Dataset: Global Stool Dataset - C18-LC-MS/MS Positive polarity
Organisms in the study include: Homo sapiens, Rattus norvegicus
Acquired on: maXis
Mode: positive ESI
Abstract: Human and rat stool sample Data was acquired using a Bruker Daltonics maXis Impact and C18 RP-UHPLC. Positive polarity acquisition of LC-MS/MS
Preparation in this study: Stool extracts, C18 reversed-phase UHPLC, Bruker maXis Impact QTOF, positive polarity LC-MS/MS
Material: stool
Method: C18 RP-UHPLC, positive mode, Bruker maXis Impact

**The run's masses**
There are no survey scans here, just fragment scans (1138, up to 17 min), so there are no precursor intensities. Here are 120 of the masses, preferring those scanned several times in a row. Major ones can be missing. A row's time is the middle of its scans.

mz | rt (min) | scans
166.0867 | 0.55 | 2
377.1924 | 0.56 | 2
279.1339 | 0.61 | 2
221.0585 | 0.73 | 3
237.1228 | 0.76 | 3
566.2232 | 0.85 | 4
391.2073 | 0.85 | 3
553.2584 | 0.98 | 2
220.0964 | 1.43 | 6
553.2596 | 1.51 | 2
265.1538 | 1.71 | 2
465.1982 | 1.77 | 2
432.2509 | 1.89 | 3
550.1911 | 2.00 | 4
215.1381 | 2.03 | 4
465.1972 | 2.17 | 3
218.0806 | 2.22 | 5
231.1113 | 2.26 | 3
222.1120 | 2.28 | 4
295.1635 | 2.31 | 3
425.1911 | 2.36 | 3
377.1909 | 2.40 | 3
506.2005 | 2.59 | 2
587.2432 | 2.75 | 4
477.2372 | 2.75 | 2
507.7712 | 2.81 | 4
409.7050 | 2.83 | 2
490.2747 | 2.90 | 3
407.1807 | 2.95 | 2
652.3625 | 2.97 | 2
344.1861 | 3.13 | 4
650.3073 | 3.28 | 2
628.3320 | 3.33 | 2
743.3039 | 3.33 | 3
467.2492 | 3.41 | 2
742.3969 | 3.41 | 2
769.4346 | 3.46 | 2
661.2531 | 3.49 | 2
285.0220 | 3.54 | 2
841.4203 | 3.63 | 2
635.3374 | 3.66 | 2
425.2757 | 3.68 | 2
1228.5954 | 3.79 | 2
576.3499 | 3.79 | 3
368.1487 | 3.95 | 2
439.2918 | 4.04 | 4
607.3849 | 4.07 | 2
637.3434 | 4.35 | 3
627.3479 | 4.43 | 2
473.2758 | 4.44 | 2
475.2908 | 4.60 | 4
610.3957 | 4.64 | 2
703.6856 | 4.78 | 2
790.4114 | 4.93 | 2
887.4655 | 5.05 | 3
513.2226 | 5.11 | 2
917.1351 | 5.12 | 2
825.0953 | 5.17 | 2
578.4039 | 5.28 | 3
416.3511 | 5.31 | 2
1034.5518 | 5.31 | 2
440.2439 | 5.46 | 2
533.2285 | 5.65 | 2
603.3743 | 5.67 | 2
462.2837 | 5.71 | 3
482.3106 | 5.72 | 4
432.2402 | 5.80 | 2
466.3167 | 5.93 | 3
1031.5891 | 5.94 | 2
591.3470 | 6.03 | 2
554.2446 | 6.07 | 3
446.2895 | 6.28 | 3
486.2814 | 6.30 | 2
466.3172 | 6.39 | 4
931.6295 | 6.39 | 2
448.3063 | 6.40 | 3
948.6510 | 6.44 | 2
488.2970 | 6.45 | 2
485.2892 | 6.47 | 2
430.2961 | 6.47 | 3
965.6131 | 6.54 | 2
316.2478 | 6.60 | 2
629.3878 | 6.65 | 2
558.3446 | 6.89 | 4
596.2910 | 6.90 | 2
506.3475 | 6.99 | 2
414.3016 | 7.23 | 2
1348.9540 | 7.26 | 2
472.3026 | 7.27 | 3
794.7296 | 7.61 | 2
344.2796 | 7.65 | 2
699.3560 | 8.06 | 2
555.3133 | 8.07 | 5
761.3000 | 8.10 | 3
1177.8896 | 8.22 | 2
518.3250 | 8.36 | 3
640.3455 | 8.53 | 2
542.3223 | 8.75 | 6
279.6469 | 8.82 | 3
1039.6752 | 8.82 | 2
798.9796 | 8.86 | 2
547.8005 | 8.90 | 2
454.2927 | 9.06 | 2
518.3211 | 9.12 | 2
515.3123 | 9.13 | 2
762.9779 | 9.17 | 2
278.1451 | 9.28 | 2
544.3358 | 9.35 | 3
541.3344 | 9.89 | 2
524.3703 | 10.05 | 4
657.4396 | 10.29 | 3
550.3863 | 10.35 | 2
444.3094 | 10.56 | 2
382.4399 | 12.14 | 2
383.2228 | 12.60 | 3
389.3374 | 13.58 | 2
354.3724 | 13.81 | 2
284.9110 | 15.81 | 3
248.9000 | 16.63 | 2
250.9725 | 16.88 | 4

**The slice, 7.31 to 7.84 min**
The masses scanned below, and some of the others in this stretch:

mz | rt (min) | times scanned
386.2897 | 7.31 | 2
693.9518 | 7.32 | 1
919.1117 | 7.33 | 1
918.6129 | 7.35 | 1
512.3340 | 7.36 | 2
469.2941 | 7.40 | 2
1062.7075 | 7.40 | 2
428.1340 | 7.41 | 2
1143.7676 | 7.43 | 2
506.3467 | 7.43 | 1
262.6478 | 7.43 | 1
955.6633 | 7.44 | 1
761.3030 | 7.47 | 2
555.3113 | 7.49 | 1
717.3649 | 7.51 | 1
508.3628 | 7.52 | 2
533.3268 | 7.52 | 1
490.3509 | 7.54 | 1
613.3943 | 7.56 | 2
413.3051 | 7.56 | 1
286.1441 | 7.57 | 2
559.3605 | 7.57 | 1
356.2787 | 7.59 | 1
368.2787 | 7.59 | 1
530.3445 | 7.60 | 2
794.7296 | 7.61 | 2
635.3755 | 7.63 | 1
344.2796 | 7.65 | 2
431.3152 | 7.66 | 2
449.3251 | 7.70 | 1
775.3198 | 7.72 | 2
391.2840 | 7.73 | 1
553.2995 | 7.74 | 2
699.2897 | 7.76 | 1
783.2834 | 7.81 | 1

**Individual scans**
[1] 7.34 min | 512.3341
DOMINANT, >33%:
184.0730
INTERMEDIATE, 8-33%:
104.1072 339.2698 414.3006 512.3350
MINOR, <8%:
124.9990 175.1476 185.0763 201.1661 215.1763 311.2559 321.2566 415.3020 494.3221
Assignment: Assigned ions: 494.3221 C24H49NO7P+, 311.2559 C19H35O3+, 184.0730 C5H15NO4P+, 104.1072 C5H14NO+. Tentatively the lipid LPC 16:0;O (C24H50NO8P, [M+H]+).

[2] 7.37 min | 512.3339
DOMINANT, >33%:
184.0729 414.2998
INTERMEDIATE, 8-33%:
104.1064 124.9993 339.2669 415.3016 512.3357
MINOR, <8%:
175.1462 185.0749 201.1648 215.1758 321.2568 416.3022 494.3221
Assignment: Fragments: 414.2998 C19H45NO6P+, 184.0729 C5H15NO4P+. Tentative composition C24H51NO8P+. Likely class: Glycerophospholipids.

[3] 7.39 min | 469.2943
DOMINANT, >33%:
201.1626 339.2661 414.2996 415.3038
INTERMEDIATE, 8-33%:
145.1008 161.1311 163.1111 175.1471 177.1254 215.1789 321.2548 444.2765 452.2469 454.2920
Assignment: Fragments with one fitting formula: 145.1008 C11H13+.

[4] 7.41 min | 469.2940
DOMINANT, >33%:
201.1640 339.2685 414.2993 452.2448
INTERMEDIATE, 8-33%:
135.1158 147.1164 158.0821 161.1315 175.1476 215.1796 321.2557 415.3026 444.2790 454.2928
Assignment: Tentative composition C27H42NaO5+. This ion alone may not settle the call. Some main peaks are unassigned, so the spectrum may be mixed.

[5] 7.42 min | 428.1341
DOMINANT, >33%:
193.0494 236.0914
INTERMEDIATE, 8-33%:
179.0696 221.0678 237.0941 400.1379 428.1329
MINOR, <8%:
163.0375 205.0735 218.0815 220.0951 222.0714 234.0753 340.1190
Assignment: Losses from the precursor: CO to 400.1379.

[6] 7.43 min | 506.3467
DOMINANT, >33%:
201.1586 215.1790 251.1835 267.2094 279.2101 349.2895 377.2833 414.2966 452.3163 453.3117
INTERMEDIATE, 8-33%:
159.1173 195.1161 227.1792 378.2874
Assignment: Losses from the precursor: 3 H2O to 452.3163. Assigned product ions: 452.3163 C29H42NO3+, 377.2833 C27H37O+, 349.2895 C26H37+, 267.2094 C20H27+. Tentative composition C29H48NO6+.

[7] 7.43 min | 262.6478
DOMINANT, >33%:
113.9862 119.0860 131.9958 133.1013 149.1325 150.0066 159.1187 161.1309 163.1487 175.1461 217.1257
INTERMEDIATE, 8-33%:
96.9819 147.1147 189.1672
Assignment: Unassigned.

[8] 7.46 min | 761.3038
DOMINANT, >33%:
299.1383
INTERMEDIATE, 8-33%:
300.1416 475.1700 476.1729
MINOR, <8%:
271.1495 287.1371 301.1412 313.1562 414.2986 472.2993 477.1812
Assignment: Fragment formulas: 475.1700 C23H27N2O9+, 299.1383 C17H19N2O3+, 287.1371 C16H19N2O3+. [M+H]+ of C39H44N4O12; a weak lead is Bilirubin glucuronide, C=CC1=C(C)C(=Cc2[nH]c(Cc3[nH]c(C=C4NC(=O)C(C)=C4C=C)c(C)c3CCC(=O)O)c(CCC(=O)OC3OC(C(=O)O)C(O)C(O)C3O)c2C)NC1=O or something close to it. Likely class: Tetrapyrroles and derivatives.
Ranked candidates for C39H44N4O12 [M+H]+:
  Bilirubin glucuronide, C=CC1=C(C)C(=Cc2[nH]c(Cc3[nH]c(C=C4NC(=O)C(C)=C4C=C)c(C)c3CCC(=O)O)c(CCC(=O)OC3OC(C(=O)O)C(O)C(O)C3O)c2C)NC1=O (0.23)
  mono(glucosyluronic acid)bilirubin, C=CC1=C(C)C(=Cc2[nH]c(Cc3[nH]c(C=C4NC(=O)C(C)=C4C=C)c(C)c3CCC(=O)OC3OC(C(=O)O)C(O)C(O)C3O)c(CCC(=O)O)c2C)NC1=O (0.21)
  C=CC1=C(C)C(=Cc2[nH]c(Cc3[nH]c(C=C4NC(=O)C(C)=C4C=C)c(C)c3CCC(=O)O)c(CCC(=O)OC3C(O)C(O)OC(C(=O)O)C3O)c2C)NC1=O (0.03)
  C=CC1=C(C)C(=Cc2[nH]c(Cc3[nH]c(C=C4NC(=O)C(C)=C4C=C)c(C)c3CCC(=O)O)c(CCC(=O)OC3C(O)OC(C(=O)O)C(O)C3O)c2C)NC1=O (0.03)
  other (0.50)

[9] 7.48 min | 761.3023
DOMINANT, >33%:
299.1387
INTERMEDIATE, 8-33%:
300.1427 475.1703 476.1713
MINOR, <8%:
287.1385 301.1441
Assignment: Fragments: 475.1703 C23H27N2O9+, 299.1387 C17H19N2O3+. [M+H]+ of C39H44N4O12; a weak lead is Bilirubin glucuronide, C=CC1=C(C)C(=Cc2[nH]c(Cc3[nH]c(C=C4NC(=O)C(C)=C4C=C)c(C)c3CCC(=O)O)c(CCC(=O)OC3OC(C(=O)O)C(O)C(O)C3O)c2C)NC1=O or something close to it. Likely class: Tetrapyrroles and derivatives.
Ranked candidates for C39H44N4O12 [M+H]+:
  Bilirubin glucuronide, C=CC1=C(C)C(=Cc2[nH]c(Cc3[nH]c(C=C4NC(=O)C(C)=C4C=C)c(C)c3CCC(=O)O)c(CCC(=O)OC3OC(C(=O)O)C(O)C(O)C3O)c2C)NC1=O (0.23)
  mono(glucosyluronic acid)bilirubin, C=CC1=C(C)C(=Cc2[nH]c(Cc3[nH]c(C=C4NC(=O)C(C)=C4C=C)c(C)c3CCC(=O)OC3OC(C(=O)O)C(O)C(O)C3O)c(CCC(=O)O)c2C)NC1=O (0.21)
  C=CC1=C(C)C(=Cc2[nH]c(Cc3[nH]c(C=C4NC(=O)C(C)=C4C=C)c(C)c3CCC(=O)O)c(CCC(=O)OC3C(O)C(O)OC(C(=O)O)C3O)c2C)NC1=O (0.03)
  C=CC1=C(C)C(=Cc2[nH]c(Cc3[nH]c(C=C4NC(=O)C(C)=C4C=C)c(C)c3CCC(=O)O)c(CCC(=O)OC3C(O)OC(C(=O)O)C(O)C3O)c2C)NC1=O (0.03)
  other (0.50)

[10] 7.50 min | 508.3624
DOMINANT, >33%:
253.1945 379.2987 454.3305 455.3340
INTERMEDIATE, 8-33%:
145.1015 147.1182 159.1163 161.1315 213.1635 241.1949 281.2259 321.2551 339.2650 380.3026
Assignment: Fragments: 454.3305 C29H44NO3+, 379.2987 C27H39O+, 253.1945 C19H25+, 213.1635 C16H21+, 159.1163 C12H15+, 145.1015 C11H13+. Level 3: related to the [M+H]+ ion of Anhydroscymnol, CC(CCC1OCC1CO)C1CCC2C3C(O)CC4CC(O)CCC4(C)C3CC(O)C12C, with +C2H3NO (+57.0215 Da). Ion C29H50NO6+, neutral C29H49NO6. The formula is firmer than the structure.

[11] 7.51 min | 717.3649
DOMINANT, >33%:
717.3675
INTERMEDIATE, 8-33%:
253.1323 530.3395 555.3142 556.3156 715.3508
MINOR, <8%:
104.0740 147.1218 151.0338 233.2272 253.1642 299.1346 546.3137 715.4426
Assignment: Losses from the precursor: C6H10O5 to 555.3142.

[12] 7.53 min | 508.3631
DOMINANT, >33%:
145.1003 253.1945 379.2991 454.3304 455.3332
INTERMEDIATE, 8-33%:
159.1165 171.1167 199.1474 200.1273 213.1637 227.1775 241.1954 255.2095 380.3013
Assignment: Fragments: 454.3304 C29H44NO3+, 379.2991 C27H39O+. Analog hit: Anhydroscymnol | CC(CCC1OCC1CO)C1CCC2C3C(O)CC4CC(O)CCC4(C)C3CC(O)C12C | [M+H]+ | delta +57.0215 | +C2H3NO. Formula C29H49NO6, [M+H]+. The link is tentative.

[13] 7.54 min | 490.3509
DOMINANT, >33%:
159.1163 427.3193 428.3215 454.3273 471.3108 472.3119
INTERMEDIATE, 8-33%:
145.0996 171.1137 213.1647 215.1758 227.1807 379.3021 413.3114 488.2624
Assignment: Losses from the precursor: 2 H2O to 454.3273. Assigned ions: 454.3273 C29H44NO3+, 427.3193 C28H43O3+, 159.1163 C12H15+. Tentative composition C29H48NO5+.

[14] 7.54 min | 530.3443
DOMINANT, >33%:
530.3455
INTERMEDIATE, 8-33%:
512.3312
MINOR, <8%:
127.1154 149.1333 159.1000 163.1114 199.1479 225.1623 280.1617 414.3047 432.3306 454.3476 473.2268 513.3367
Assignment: Elutes with scan 10, and together they fit one molecule, C29H49NO6, as [M+H]+ there and [M+Na]+ here. The ion is then C29H49NNaO6+.

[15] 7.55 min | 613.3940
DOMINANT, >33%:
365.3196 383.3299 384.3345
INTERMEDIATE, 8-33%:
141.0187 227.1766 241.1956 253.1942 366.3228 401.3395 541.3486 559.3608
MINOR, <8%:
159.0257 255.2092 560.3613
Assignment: Losses from the precursor: 3 H2O to 559.3608. Assigned product ions: 401.3395 C27H45O2+, 383.3299 C27H43O+. Composition C33H57O10+; not identified further. Likely class: Steroids and steroid derivatives.

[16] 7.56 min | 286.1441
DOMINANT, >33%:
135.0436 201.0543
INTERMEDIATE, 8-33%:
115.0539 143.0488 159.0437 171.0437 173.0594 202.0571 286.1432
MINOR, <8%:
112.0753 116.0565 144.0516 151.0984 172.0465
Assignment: Fragments: 201.0543 C12H9O3+, 173.0594 C11H9O2+, 171.0437 C11H7O2+, 143.0488 C10H7O+, 135.0436 C8H7O2+, 115.0539 C9H7+. Level 2: Piperine | C17H19NO3 | [M+H]+ | O=C(C=CC=Cc1ccc2c(c1)OCO2)N1CCCCC1. Belongs to Alkaloids and derivatives.

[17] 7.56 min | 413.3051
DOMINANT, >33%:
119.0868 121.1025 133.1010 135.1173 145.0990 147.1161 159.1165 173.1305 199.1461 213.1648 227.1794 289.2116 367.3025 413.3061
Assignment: Composition C27H41O3+; not identified further. A better scan would help confirm this.

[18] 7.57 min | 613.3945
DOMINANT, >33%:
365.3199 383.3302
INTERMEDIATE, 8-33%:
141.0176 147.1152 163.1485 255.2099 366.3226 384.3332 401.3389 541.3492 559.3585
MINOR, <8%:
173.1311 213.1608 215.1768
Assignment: Peaks explained: 559.3585 C33H51O7+, 401.3389 C27H45O2+, 383.3302 C27H43O+, 255.2099 C19H27+. Composition C33H57O10+; not identified further. Some main peaks are unassigned, so the spectrum may be mixed.

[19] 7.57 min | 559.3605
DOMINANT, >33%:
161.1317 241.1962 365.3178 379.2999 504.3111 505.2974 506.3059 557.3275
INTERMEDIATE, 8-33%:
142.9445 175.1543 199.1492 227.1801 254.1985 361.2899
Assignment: Fragments: 379.2999 C27H39O+, 365.3178 C27H41+, 161.1317 C12H17+. Tentative composition C33H51O7+.

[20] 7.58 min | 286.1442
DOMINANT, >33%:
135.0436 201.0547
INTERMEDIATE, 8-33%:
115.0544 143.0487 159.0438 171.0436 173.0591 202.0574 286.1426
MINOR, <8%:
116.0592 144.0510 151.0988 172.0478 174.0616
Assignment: Peaks explained: 201.0547 C12H9O3+, 135.0436 C8H7O2+. [M+H]+, C17H19NO3, C(C=CC(=O)N1CCCCC1)=Cc1ccc2c(c1)OCO2, Piperine [level 2]. Compound class: Alkaloids and derivatives.

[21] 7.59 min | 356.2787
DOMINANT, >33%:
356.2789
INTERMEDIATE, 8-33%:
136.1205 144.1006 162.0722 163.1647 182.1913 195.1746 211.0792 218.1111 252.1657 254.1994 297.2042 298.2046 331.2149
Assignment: Losses from the precursor: C3H9N to 297.2042. Assigned product ions: 297.2042 C17H29O4+, 144.1006 C7H14NO2+. Tentative composition C20H38NO4+.

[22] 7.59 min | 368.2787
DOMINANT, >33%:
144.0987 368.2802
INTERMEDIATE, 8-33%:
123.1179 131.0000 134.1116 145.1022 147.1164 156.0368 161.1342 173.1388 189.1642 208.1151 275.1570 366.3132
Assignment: Composition C21H38NO4+; not identified further. A better scan would help confirm this. Some main peaks are unassigned, so the spectrum may be mixed.

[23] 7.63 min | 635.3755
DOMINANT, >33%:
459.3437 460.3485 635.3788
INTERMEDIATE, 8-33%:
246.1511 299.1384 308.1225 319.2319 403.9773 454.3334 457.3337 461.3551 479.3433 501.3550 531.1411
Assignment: Losses from the precursor: C6H8O6 to 459.3437. Tentative composition C33H56NaO10+. Likely class: Steroids and steroid derivatives.

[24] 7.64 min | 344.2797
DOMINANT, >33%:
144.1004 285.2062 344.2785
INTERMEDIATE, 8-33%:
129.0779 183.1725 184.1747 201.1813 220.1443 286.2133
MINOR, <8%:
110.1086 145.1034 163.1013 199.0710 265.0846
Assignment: Losses from the precursor: C3H9N to 285.2062. Assigned ions: 285.2062 C16H29O4+, 144.1004 C7H14NO2+. Composition C19H38NO4+; not identified further.

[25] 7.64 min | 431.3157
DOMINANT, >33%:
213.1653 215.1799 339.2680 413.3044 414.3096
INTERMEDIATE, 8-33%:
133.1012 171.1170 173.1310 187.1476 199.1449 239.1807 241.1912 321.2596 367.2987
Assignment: Peaks explained: 413.3044 C27H41O3+, 339.2680 C24H35O+, 215.1799 C16H23+, 187.1476 C14H19+. Composition C27H43O4+; not identified further. Likely class: Steroids and steroid derivatives.

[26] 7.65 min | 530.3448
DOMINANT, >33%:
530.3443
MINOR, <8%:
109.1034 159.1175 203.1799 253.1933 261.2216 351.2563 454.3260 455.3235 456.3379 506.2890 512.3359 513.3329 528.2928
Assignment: Comes out with scan 10, and the two masses fit one molecule, C29H49NO6, as [M+H]+ there and [M+Na]+ here. So this ion is probably C29H49NNaO6+.

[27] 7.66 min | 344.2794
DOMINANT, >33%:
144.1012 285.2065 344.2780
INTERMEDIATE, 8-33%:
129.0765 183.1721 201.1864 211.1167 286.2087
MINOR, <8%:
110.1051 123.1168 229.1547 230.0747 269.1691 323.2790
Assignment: Losses from the precursor: C3H9N to 285.2065. Assigned product ions: 285.2065 C16H29O4+, 144.1012 C7H14NO2+, 123.1168 C9H15+. Composition C19H38NO4+; not identified further.

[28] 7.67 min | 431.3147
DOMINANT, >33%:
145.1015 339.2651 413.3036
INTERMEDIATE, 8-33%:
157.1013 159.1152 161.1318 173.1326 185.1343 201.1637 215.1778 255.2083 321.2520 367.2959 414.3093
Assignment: Assigned product ions: 413.3036 C27H41O3+, 339.2651 C24H35O+, 215.1778 C16H23+, 201.1637 C15H21+, 173.1326 C13H17+, 145.1015 C11H13+. Composition C27H43O4+; not identified further. Likely class: Steroids and steroid derivatives.
Ranked candidates for C27H46O6 [M+H-2H2O]+:
  CC(CCC(O)C(C)C(=O)O)C1CCC2C3C(O)CC4CC(O)CCC4(C)C3CC(O)C12C (0.06)
  CC(CCC(O)C(C)C(=O)O)C1CCC2C3CC(O)C4CC(O)CCC4(C)C3CC(O)C12C (0.05)
  other (0.89)

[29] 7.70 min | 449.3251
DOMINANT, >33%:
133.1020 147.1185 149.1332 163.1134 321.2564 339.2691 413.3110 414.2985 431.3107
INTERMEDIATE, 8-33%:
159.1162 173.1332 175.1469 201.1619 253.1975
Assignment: Fragment formulas: 339.2691 C24H35O+, 321.2564 C24H33+, 149.1332 C11H17+. Composition C27H45O5+; not identified further.

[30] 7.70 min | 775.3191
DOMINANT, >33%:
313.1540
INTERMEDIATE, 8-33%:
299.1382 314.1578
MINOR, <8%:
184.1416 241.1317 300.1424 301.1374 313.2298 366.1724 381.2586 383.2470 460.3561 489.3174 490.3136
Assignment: Assigned ions: 313.1540 C18H21N2O3+, 301.1374 C13H21N2O6+, 299.1382 C17H19N2O3+. Ion C40H47N4O12+, likely [M+H]+ of C40H46N4O12; structure open. Likely class: Tetrapyrroles and derivatives.
Ranked candidates for C40H46N4O12 [M+H]+:
  C=CC1=C(C)C(=Cc2[nH]c(Cc3[nH]c(C=C4NC(=O)C(C)=C4C=C)c(C)c3CCCC(=O)O)c(CCC(=O)OC3C(O)OC(C(=O)O)C(O)C3O)c2C)NC1=O (in silico) (0.05)
  C=CC1=C(C)C(=Cc2[nH]c(Cc3[nH]c(C=C4NC(=O)C(C)=C4C=C)c(C)c3CCCC(=O)O)c(CCC(=O)OC3OC(C(=O)O)C(O)C(O)C3O)c2C)NC1=O (in silico) (0.04)
  C=CC1=C(C)C(=Cc2[nH]c(Cc3[nH]c(C=C4NC(=O)C(C)=C4C=C)c(C)c3CCC(=O)OC3OC(C(=O)O)C(O)C(O)C3O)c(CCCC(=O)O)c2C)NC1=O (in silico) (0.03)
  other (0.88)

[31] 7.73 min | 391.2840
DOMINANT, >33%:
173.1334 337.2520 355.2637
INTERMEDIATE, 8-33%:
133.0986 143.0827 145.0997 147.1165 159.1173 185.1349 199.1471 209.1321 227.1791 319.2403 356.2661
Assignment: Fragments: 355.2637 C24H35O2+, 337.2520 C24H33O+. Composition C24H39O4+; not identified further. Likely class: Steroids and steroid derivatives.

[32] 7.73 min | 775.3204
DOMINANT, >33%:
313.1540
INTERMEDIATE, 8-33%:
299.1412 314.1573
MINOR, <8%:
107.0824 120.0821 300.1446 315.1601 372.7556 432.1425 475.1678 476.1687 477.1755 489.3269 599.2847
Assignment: Ion C40H47N4O12+, likely [M+H]+ of C40H46N4O12; structure open. Likely class: Tetrapyrroles and derivatives.

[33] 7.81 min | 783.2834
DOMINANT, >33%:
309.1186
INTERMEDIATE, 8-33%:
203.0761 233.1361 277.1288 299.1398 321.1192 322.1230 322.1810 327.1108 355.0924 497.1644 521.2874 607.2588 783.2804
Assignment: Tentative composition C39H44N4NaO12+. A better scan would help confirm this.

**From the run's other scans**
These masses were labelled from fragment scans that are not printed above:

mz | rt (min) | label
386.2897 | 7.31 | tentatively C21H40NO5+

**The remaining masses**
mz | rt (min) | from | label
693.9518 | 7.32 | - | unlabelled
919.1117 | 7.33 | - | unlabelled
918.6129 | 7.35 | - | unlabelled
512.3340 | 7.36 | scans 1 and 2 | tentatively LPC 16:0;O, C24H50NO8P [M+H]+
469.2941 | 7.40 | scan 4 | tentatively C27H42NaO5+ (the spectrum may be mixed)
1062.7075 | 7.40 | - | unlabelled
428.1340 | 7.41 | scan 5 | unlabelled
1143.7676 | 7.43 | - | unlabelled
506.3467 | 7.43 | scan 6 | tentatively C29H48NO6+
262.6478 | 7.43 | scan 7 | unlabelled
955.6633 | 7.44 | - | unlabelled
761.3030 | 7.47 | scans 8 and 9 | tentatively Bilirubin glucuronide or an isomer, C39H44N4O12 [M+H]+
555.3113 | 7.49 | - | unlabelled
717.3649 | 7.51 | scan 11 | unlabelled
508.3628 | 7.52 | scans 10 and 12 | probably C29H49NO6 [M+H]+
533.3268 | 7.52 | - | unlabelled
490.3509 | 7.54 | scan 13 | tentatively C29H48NO5+
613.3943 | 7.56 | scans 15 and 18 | C33H57O10+
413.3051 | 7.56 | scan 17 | probably C27H41O3+
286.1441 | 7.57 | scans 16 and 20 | putatively Piperine, C17H19NO3 [M+H]+
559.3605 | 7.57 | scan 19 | tentatively C33H51O7+
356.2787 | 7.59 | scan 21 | tentatively C20H38NO4+
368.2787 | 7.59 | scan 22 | probably C21H38NO4+ (the spectrum may be mixed)
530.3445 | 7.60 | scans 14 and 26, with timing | probably [M+Na]+ of the molecule that gives 508.3628 (C29H49NO6)
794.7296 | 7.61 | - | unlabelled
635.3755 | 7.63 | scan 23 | tentatively C33H56NaO10+
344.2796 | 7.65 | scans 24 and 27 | probably C19H38NO4+
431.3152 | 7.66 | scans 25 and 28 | C27H43O4+
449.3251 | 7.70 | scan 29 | C27H45O5+
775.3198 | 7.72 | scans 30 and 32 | probably C40H46N4O12 [M+H]+
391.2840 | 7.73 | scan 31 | C24H39O4+
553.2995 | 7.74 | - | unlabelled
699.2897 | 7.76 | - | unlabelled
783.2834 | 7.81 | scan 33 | tentatively C39H44N4NaO12+

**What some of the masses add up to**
- At 7.52 min, 2 masses probably come from one molecule, C29H49NO6: 508.3628 [M+H]+ and 530.3445 [M+Na]+.